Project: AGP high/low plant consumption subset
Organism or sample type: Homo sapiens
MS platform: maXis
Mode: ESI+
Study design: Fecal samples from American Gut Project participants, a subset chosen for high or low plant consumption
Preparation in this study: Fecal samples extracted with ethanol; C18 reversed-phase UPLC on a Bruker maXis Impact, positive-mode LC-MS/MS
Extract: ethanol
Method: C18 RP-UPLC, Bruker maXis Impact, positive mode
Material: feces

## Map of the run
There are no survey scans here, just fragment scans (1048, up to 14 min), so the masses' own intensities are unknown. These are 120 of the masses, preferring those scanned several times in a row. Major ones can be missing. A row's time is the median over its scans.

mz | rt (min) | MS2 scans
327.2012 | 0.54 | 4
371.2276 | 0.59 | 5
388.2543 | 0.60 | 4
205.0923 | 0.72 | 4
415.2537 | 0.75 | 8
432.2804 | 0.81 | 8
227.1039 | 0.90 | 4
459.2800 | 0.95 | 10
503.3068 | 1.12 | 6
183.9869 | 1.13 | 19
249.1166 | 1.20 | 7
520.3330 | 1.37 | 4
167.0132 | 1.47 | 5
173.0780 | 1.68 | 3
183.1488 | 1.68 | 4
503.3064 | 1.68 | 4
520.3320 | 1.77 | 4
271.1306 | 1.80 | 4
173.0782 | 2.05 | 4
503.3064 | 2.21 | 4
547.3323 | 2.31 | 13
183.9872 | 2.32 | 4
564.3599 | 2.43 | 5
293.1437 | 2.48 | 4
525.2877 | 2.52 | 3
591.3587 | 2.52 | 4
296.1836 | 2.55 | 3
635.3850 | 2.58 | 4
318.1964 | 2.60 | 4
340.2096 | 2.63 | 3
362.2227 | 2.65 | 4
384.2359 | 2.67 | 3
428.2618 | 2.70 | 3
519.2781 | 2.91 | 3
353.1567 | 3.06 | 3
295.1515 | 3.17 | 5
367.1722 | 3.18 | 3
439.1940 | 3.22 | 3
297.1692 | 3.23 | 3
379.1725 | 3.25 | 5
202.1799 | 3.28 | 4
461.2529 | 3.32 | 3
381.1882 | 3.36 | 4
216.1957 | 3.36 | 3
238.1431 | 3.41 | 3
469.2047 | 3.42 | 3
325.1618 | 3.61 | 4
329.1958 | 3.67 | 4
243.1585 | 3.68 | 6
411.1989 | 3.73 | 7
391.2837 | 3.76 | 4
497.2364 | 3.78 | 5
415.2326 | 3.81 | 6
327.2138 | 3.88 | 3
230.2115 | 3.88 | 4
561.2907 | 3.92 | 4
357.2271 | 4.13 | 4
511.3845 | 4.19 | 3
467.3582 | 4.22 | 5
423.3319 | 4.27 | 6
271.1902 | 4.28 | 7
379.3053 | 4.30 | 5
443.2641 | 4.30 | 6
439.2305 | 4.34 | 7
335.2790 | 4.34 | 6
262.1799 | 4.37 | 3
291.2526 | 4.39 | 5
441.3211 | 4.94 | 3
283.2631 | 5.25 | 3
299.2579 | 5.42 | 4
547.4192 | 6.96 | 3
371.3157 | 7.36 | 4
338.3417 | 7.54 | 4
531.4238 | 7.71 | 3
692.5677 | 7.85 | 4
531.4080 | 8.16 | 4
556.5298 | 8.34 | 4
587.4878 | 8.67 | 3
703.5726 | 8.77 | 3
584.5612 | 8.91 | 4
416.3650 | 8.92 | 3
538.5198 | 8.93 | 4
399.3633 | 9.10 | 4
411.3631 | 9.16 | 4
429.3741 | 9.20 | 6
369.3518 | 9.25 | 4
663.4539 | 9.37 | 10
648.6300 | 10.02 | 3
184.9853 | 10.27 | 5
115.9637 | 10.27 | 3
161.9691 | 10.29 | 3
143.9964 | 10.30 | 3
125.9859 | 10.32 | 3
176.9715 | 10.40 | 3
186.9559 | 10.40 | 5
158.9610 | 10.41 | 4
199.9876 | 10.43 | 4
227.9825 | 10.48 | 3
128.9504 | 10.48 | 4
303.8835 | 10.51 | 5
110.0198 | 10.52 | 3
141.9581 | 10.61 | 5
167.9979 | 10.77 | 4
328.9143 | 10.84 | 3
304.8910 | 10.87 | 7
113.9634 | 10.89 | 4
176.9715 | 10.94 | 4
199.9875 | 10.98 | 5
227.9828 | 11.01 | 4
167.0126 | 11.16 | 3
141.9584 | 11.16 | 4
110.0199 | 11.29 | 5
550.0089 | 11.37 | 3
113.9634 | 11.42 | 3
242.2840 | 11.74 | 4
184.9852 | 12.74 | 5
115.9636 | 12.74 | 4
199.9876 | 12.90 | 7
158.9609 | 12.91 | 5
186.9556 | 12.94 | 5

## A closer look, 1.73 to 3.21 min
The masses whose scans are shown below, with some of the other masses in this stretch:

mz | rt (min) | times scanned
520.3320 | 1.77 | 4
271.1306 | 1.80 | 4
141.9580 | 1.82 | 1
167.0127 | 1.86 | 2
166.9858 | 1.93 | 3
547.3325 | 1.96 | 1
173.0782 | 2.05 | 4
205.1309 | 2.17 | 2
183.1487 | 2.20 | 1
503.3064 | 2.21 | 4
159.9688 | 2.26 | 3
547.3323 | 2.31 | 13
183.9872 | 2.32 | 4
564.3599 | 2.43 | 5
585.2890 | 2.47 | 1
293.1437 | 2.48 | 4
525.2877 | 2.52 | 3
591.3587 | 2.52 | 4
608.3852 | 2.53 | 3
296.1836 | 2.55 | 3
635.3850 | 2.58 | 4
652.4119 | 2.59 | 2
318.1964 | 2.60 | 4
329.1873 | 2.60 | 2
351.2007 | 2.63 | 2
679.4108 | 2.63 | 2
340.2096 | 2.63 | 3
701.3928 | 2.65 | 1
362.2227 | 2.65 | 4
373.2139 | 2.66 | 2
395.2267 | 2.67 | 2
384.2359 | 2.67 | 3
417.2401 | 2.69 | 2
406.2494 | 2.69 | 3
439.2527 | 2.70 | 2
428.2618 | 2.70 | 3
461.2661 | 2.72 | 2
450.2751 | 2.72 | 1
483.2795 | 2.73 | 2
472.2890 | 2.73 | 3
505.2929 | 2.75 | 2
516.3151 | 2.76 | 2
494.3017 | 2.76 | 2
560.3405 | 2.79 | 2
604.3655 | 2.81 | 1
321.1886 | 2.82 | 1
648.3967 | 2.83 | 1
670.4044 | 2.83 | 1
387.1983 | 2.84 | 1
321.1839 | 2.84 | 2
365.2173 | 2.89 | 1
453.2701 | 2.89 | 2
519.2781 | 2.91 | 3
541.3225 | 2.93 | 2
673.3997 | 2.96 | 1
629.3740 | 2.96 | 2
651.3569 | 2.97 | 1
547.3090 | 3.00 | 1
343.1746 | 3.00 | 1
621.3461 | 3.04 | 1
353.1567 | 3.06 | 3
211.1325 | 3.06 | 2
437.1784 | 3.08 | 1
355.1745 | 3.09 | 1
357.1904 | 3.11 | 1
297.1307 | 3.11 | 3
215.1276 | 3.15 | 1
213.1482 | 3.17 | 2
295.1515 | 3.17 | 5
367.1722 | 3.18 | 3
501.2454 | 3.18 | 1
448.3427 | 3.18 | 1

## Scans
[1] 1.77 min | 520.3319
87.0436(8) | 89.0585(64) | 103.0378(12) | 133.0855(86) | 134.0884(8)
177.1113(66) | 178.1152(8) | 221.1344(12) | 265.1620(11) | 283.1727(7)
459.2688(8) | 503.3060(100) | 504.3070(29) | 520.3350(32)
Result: [M+NH4]+ of C22H46O12; best candidate, uncertain: undecaethylene glycol, OCCOCCOCCOCCOCCOCCOCCOCCOCCOCCOCCO. Estimated probability 0.54.
Peaks:
87.0436 = C4H7O2+
89.0585 = C4H9O2+
103.0378 = C4H7O3+
133.0855 = C6H13O3+
177.1113 = C8H17O4+
503.3060 = C22H47O12+ (NH3 lost)
520.3350 = precursor
Candidates for C22H46O12 [M+NH4]+, with the chance of each:
undecaethylene glycol, OCCOCCOCCOCCOCCOCCOCCOCCOCCOCCOCCO: 0.54
other: 0.46

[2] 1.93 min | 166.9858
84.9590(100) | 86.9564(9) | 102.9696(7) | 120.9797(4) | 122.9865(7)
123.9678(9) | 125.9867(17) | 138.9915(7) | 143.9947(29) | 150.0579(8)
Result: Reads as inorganic or metal-containing ion. A better scan would help confirm this. Estimated probability 0.72.

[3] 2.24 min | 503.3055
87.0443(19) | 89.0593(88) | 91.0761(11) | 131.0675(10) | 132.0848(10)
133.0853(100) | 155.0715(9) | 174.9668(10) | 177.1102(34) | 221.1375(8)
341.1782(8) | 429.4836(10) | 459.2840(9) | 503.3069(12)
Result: Likely undecaethylene glycol, OCCOCCOCCOCCOCCOCCOCCOCCOCCOCCOCCO (C22H46O12, [M+H]+). A better scan would help confirm this. Estimated probability 0.78.
Peaks:
87.0443 = C4H7O2+
89.0593 = C4H9O2+ (*CCOCCO)
91.0761 = C4H11O2+ (*CCOCCO)
133.0853 = C6H13O3+ (*CCOCCOCCO)
221.1375 = C10H21O5+ (*CCOCCOCCOCCOCCO)
341.1782 = C14H29O9+
503.3069 = precursor
Candidates for C22H46O12 [M+H]+, with the chance of each:
undecaethylene glycol, OCCOCCOCCOCCOCCOCCOCCOCCOCCOCCOCCO: 0.78
other: 0.22

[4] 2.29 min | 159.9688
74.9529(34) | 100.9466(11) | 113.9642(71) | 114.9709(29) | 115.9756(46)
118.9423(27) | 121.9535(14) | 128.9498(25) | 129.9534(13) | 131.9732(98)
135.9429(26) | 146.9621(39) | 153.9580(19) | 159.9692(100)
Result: Reads as inorganic or metal-containing ion. Estimated probability 0.80.

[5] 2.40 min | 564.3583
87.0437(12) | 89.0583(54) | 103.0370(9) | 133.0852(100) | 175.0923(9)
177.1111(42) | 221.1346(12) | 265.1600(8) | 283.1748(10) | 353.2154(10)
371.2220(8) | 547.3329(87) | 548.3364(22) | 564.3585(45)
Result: Likely dodecaethylene glycol, OCCOCCOCCOCCOCCOCCOCCOCCOCCOCCOCCOCCO (C24H50O13, [M+NH4]+). Estimated probability 0.76.
Peaks:
87.0437 = C4H7O2+
133.0852 = C6H13O3+ (*CCOCCOCCO)
177.1111 = C8H17O4+ (*CCOCCOCCOCCO)
283.1748 = C12H27O7+ (*OCCOCCOCCOCCOCCOCCO)
547.3329 = C24H51O13+ (NH3 lost)
Candidates for C24H50O13 [M+NH4]+, with the chance of each:
dodecaethylene glycol, OCCOCCOCCOCCOCCOCCOCCOCCOCCOCCOCCOCCO: 0.76
other: 0.24

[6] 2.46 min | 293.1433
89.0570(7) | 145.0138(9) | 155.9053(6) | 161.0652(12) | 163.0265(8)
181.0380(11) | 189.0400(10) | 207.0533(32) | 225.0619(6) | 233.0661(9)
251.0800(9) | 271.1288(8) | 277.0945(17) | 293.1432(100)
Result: No confident formula. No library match.

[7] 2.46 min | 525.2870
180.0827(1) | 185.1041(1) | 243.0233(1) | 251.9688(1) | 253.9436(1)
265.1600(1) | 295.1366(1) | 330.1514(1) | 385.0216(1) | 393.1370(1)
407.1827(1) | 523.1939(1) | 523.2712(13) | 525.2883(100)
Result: Best ion formula, uncertain: C22H46NaO12+. This ion alone may not settle the call.

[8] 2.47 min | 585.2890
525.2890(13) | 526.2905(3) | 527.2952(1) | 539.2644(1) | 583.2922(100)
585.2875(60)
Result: Appears at about the same time as scan 5, and the two masses fit one molecule, C24H50O13, as [M+NH4]+ there and [M+K]+ here. So this ion is probably C24H50KO13+.

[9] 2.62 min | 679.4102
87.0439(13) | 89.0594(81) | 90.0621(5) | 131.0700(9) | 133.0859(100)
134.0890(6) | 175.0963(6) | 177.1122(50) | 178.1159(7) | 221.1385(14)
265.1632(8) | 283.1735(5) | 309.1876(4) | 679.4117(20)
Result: [M+H]+ of C30H62O16; best candidate, uncertain: HO-PEG15-OH, OCCOCCOCCOCCOCCOCCOCCOCCOCCOCCOCCOCCOCCOCCOCCO. Estimated probability 0.69. Likely class: Organooxygen compounds.
Peaks:
87.0439 = C4H7O2+
89.0594 = C4H9O2+
131.0700 = C6H11O3+
133.0859 = C6H13O3+
175.0963 = C8H15O4+
177.1122 = C8H17O4+
221.1385 = C10H21O5+
265.1632 = C12H25O6+
283.1735 = C12H27O7+
679.4117 = precursor
Candidates for C30H62O16 [M+H]+, with the chance of each:
HO-PEG15-OH, OCCOCCOCCOCCOCCOCCOCCOCCOCCOCCOCCOCCOCCOCCOCCO: 0.69
other: 0.31

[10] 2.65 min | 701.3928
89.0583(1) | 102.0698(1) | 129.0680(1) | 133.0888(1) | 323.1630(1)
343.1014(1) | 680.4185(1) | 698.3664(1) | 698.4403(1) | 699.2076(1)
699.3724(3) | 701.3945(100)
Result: Elutes with scan 9, and the two masses fit one molecule, C30H62O16, as [M+H]+ there and [M+Na]+ here. That would make the ion C30H62NaO16+.

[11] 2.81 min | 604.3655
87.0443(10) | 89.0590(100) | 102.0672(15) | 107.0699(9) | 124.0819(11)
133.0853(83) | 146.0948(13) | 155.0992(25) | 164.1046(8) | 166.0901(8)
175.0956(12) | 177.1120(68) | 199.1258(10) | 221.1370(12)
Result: By mass alone: 107.0699 C4H11O3+, 89.0590 C4H9O2+, 87.0443 C4H7O2+. No confident formula. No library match.

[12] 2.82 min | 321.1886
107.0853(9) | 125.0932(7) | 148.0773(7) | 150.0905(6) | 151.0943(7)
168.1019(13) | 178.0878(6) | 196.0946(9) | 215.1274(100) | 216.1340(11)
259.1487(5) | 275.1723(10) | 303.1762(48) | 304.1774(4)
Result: Ion C15H29O7+, likely [M+H]+ of C15H28O7; structure open. A better scan would help confirm this. Estimated probability 0.86.
Peaks:
107.0853 = C8H11+
215.1274 = C11H19O4+
Candidates for C15H28O7 [M+H]+, with the chance of each:
O=C(O)CCCCCCCC(=O)OCCOCCOCCO (in silico): 0.16
other: 0.84

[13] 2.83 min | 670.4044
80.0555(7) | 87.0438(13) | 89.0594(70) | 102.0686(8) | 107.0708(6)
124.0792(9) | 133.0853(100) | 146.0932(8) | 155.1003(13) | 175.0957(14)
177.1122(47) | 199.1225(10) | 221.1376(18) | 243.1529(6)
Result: By mass alone: 107.0708 C4H11O3+, 89.0594 C4H9O2+, 87.0438 C4H7O2+. No confident formula. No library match.

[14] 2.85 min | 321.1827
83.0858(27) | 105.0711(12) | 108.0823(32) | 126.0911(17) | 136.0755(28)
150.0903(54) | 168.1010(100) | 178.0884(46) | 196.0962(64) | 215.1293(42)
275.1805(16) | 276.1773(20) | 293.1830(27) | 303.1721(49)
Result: Ion C17H25N2O4+, likely [M+H]+ of C17H24N2O4; structure open. Estimated probability 0.87.
Peaks:
83.0858 = C6H11+
126.0911 = C7H12NO+
136.0755 = C8H10NO+
150.0903 = C9H12NO+
168.1010 = C9H14NO2+
196.0962 = C10H14NO3+
215.1293 = C14H17NO+•

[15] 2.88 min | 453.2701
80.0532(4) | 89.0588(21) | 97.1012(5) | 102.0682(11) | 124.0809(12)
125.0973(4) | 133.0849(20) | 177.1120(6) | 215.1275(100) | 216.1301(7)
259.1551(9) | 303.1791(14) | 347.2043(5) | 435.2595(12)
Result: Ion C21H41O10+, likely [M+H]+ of C21H40O10; structure open. Estimated probability 0.84.
Peaks:
89.0588 = C4H9O2+
97.1012 = C7H13+
133.0849 = C6H13O3+
177.1120 = C8H17O4+
215.1275 = C11H19O4+
303.1791 = C15H27O6+
347.2043 = C17H31O7+
435.2595 = C21H39O9+ (H2O lost)
Candidates for C21H40O10 [M+H]+, with the chance of each:
O=C(O)CCCCCCCC(=O)OCCOCCOCCOCCOCCOCCO (in silico): 0.20
other: 0.80

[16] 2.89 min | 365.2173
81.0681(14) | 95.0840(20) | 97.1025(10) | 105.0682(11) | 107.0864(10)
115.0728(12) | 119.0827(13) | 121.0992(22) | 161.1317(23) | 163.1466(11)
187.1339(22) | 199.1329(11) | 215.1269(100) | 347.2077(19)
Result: Ion formula C17H33O8+; adduct and structure open. A better scan would help confirm this.

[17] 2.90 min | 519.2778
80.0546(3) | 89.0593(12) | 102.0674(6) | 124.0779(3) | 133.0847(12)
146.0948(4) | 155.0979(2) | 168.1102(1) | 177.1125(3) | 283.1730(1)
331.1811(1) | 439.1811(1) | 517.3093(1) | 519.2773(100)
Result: Ion C23H44NaO11+, likely [M+Na]+ of C23H44O11; structure open. This ion alone may not settle the call. Estimated probability 0.88.
Peaks:
89.0593 = C4H9O2+
133.0847 = C6H13O3+
177.1125 = C8H17O4+
283.1730 = C12H27O7+
519.2773 = precursor

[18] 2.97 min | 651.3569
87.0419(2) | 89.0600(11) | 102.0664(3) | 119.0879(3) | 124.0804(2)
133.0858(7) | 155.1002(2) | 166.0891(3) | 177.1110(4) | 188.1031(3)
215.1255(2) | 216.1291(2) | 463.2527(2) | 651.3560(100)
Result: Ion C29H56NaO14+, likely [M+Na]+ of C29H56O14; structure open. This ion alone may not settle the call. Estimated probability 0.89.
Peaks:
89.0600 = C4H9O2+
133.0858 = C6H13O3+
177.1110 = C8H17O4+
215.1255 = C9H20NaO4+
463.2527 = C22H39O10+
651.3560 = precursor

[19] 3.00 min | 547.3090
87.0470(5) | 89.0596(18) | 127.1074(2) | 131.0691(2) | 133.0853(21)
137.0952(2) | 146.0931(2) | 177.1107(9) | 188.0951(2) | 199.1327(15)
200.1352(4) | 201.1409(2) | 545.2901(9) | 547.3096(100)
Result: Best ion formula, uncertain: C27H47O11+. A better scan would help confirm this. Estimated probability 0.79.
Peaks:
89.0596 = C4H9O2+
131.0691 = C6H11O3+
133.0853 = C6H13O3+
137.0952 = C9H13O+
177.1107 = C8H17O4+
199.1327 = C11H19O3+
547.3096 = precursor

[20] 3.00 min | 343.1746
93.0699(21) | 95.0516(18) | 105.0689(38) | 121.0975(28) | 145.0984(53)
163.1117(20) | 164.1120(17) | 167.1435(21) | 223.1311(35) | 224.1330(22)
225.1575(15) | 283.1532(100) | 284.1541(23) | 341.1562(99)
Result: Best ion formula, uncertain: C17H27O7+.

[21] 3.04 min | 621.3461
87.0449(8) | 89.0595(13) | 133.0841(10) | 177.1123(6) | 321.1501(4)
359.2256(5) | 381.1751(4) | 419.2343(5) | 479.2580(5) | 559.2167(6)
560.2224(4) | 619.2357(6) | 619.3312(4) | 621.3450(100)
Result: By mass alone: 89.0595 C4H9O2+. No confident formula. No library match.

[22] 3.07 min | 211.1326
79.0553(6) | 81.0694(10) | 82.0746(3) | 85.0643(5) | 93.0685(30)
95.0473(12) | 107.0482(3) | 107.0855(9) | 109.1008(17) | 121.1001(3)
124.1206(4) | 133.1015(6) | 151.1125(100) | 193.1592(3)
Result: Ion formula C12H19O3+; adduct and structure open. A better scan would help confirm this.

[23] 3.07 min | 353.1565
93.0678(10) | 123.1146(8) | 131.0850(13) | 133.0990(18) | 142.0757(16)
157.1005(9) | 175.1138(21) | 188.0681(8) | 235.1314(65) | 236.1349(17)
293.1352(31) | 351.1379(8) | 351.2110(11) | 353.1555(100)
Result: Best ion formula, uncertain: C16H26NaO7+. Estimated probability 0.83.
Peaks:
131.0850 = C10H11+
157.1005 = C12H13+
235.1314 = C14H19O3+
293.1352 = C14H22NaO5+ (C2H4O2 lost)
353.1555 = precursor

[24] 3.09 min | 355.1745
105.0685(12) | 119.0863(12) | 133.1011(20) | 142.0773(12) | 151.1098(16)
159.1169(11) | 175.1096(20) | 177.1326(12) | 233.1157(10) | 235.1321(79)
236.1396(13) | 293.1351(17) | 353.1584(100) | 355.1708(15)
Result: Ion C18H27O7+, likely [M+H]+ of C18H26O7; structure open.

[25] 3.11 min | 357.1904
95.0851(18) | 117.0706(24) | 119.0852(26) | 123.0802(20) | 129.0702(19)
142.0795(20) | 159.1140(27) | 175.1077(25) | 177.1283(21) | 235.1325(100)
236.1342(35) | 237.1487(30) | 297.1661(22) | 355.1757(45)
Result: Best ion formula, uncertain: C18H29O7+.

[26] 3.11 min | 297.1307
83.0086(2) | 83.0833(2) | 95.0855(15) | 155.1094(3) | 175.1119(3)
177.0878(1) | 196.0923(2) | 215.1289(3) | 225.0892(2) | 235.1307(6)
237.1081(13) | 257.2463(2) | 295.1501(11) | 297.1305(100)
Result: Best ion formula, uncertain: C13H22NaO6+. Estimated probability 0.83.
Peaks:
95.0855 = C7H11+
175.1119 = C12H15O+
177.0878 = C9H14NaO2+
235.1307 = C12H20NaO3+ (CH2O3 lost)
237.1081 = C11H18NaO4+ (C2H4O2 lost)
297.1305 = precursor
Candidates for C13H22O6 [M+Na]+, with the chance of each:
4,7-diacetyloxyheptyl acetate, CC(=O)OCCCC(CCCOC(C)=O)OC(C)=O: 0.10
other: 0.90

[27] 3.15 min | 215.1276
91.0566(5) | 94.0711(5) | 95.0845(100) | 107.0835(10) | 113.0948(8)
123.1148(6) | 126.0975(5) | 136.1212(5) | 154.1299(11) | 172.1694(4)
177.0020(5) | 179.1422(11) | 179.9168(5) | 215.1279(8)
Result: Best ion formula, uncertain: C11H19O4+. Possibly formed in the source. Estimated probability 0.69.
Peaks:
95.0845 = C7H11+
215.1279 = precursor

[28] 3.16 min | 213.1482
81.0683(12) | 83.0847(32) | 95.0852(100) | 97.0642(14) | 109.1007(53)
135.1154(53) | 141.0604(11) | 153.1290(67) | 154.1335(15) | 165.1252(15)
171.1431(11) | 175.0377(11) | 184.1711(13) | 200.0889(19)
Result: Ion formula C12H21O3+; adduct and structure open. A better scan would help confirm this. Estimated probability 0.97.
Peaks:
83.0847 = C6H11+
95.0852 = C7H11+
97.0642 = C6H9O+
109.1007 = C8H13+
135.1154 = C10H15+ (C2H6O3 lost)
Candidates for C12H20O3 [M+H]+, with the chance of each:
2-Acetoxy-1,8-cineole, (+)-endo-, CC(=O)OC1CC2CCC1(C)OC2(C)C: 0.10
CC(=O)OC1CC2(C)CCC1C(C)(C)O2: 0.07
2-hexyl-3,3a,4,6a-tetrahydro-2H-furo[2,3-b]furan-5-one, CCCCCCC1CC2CC(=O)OC2O1: 0.04
CC(=O)OC1CC2(C(C)C)CCC1(C)O2: 0.04
other: 0.75

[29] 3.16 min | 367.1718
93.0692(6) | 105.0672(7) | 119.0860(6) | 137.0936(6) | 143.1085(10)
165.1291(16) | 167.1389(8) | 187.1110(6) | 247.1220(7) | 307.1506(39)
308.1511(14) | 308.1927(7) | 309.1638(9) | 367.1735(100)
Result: Best ion formula, uncertain: C17H28NaO7+. A better scan would help confirm this.

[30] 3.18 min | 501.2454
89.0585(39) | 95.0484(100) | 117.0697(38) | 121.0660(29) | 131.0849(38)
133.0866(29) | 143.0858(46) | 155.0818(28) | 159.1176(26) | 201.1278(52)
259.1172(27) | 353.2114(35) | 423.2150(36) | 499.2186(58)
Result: By mass alone: 143.0858 C11H11+, 131.0849 C10H11+, 117.0697 C9H9+. No confident formula. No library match.

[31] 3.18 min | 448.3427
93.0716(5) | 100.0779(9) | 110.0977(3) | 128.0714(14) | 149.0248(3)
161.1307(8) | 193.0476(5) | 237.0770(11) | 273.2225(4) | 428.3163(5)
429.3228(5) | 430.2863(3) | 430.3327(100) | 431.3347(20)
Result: Ion formula C27H46NO4+; adduct and structure open. A better scan would help confirm this. Estimated probability 0.90.
Peaks:
430.3327 = C27H44NO3+ (H2O lost)

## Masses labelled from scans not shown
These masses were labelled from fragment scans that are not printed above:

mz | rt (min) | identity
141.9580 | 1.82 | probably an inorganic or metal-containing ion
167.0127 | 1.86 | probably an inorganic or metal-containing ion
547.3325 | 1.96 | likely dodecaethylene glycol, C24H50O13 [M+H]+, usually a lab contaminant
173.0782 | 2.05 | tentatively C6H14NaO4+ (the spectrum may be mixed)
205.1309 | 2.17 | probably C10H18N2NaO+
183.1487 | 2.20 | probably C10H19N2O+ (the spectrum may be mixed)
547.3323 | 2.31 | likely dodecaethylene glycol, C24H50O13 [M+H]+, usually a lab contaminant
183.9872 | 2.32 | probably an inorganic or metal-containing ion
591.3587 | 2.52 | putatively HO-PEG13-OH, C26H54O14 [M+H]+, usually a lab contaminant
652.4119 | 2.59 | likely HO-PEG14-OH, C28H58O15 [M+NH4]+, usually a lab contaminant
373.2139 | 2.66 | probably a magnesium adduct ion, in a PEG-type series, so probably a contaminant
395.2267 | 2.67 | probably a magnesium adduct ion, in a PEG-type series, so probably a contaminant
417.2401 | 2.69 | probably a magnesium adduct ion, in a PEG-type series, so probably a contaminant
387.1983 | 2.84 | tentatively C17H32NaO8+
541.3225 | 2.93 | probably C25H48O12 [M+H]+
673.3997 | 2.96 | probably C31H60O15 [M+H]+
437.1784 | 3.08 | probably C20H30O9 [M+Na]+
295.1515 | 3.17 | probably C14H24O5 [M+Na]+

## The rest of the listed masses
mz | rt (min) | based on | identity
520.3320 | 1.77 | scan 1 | tentatively undecaethylene glycol, C22H46O12 [M+NH4]+, usually a lab contaminant
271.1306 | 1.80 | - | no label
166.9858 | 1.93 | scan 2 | probably an inorganic or metal-containing ion
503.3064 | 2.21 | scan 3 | likely undecaethylene glycol, C22H46O12 [M+H]+, usually a lab contaminant
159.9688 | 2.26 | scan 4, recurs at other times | probably an inorganic or metal-containing ion (perhaps background, or a peak's tail)
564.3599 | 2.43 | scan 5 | likely dodecaethylene glycol, C24H50O13 [M+NH4]+, usually a lab contaminant
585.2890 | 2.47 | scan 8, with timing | probably [M+K]+ of the molecule that gives 564.3599 (likely dodecaethylene glycol), usually a lab contaminant
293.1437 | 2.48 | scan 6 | no label
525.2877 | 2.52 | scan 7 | tentatively C22H46NaO12+
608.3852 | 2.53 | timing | probably [M+NH4]+ of the molecule that gives 591.3587 (putatively HO-PEG13-OH), usually a lab contaminant
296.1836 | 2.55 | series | probably an ethoxylated polymer, in a series with steps of C2H4O
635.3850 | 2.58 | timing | probably [M+H]+ of the molecule that gives 652.4119 (likely HO-PEG14-OH), usually a lab contaminant
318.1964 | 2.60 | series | probably an ethoxylated polymer, in a series with steps of C2H4O
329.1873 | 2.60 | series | probably an ethoxylated polymer, in a series with steps of C2H4O
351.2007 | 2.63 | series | probably an ethoxylated polymer, in a series with steps of C2H4O
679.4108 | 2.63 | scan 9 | tentatively HO-PEG15-OH, C30H62O16 [M+H]+, usually a lab contaminant
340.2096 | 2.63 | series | probably an ethoxylated polymer, in a series with steps of C2H4O
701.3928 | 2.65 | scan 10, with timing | probably [M+Na]+ of the molecule that gives 679.4108 (tentatively HO-PEG15-OH), usually a lab contaminant
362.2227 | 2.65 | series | probably an ethoxylated polymer, in a series with steps of C2H4O
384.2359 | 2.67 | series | probably an ethoxylated polymer, in a series with steps of C2H4O
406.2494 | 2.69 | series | probably an ethoxylated polymer, in a series with steps of C2H4O
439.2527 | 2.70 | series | probably an ethoxylated polymer, in a series with steps of C2H4O
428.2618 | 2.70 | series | probably an ethoxylated polymer, in a series with steps of C2H4O
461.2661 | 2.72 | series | probably an ethoxylated polymer, in a series with steps of C2H4O
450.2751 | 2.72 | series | probably an ethoxylated polymer, in a series with steps of C2H4O
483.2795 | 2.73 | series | probably an ethoxylated polymer, in a series with steps of C2H4O
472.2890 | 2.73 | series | probably an ethoxylated polymer, in a series with steps of C2H4O
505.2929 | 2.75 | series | probably an ethoxylated polymer, in a series with steps of C2H4O
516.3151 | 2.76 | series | probably an ethoxylated polymer, in a series with steps of C2H4O
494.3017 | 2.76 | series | probably an ethoxylated polymer, in a series with steps of C2H4O
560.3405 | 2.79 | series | probably an ethoxylated polymer, in a series with steps of C2H4O
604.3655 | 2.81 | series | probably an ethoxylated polymer, in a series with steps of C2H4O
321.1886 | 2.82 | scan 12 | probably C15H28O7 [M+H]+
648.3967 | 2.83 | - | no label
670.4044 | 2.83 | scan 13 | no label
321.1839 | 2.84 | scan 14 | probably C17H24N2O4 [M+H]+
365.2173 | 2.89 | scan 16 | probably C17H33O8+
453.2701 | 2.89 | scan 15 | probably C21H40O10 [M+H]+
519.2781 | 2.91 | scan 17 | probably C23H44O11 [M+Na]+
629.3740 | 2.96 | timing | probably [M+H]+ of the molecule that gives 651.3569 (C29H56O14)
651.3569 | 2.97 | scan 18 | probably C29H56O14 [M+Na]+
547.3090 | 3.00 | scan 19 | tentatively C27H47O11+
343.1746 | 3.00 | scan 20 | tentatively C17H27O7+
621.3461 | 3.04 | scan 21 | no label
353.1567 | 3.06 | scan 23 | tentatively C16H26NaO7+
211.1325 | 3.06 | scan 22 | probably C12H19O3+
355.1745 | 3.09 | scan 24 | probably C18H26O7 [M+H]+
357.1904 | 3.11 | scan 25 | tentatively C18H29O7+
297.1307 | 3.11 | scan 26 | tentatively C13H22NaO6+
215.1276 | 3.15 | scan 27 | tentatively C11H19O4+
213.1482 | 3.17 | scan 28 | probably C12H21O3+
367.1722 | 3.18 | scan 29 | tentatively C17H28NaO7+
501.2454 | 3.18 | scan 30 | no label
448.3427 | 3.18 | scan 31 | probably C27H46NO4+

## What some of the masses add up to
- At 2.43 min, 2 masses probably come from one molecule, likely dodecaethylene glycol (C24H50O13), usually a lab contaminant: 564.3599 [M+NH4]+ and 585.2890 [M+K]+.
- At 2.52 min, 2 masses probably come from one molecule, putatively HO-PEG13-OH (C26H54O14), usually a lab contaminant: 591.3587 [M+H]+ and 608.3852 [M+NH4]+.
- At 2.59 min, 2 masses probably come from one molecule, likely HO-PEG14-OH (C28H58O15), usually a lab contaminant: 652.4119 [M+NH4]+ and 635.3850 [M+H]+.
- At 2.63 min, 2 masses probably come from one molecule, tentatively HO-PEG15-OH (C30H62O16), usually a lab contaminant: 679.4108 [M+H]+ and 701.3928 [M+Na]+.
- At 2.97 min, 2 masses probably come from one molecule, C29H56O14: 651.3569 [M+Na]+ and 629.3740 [M+H]+.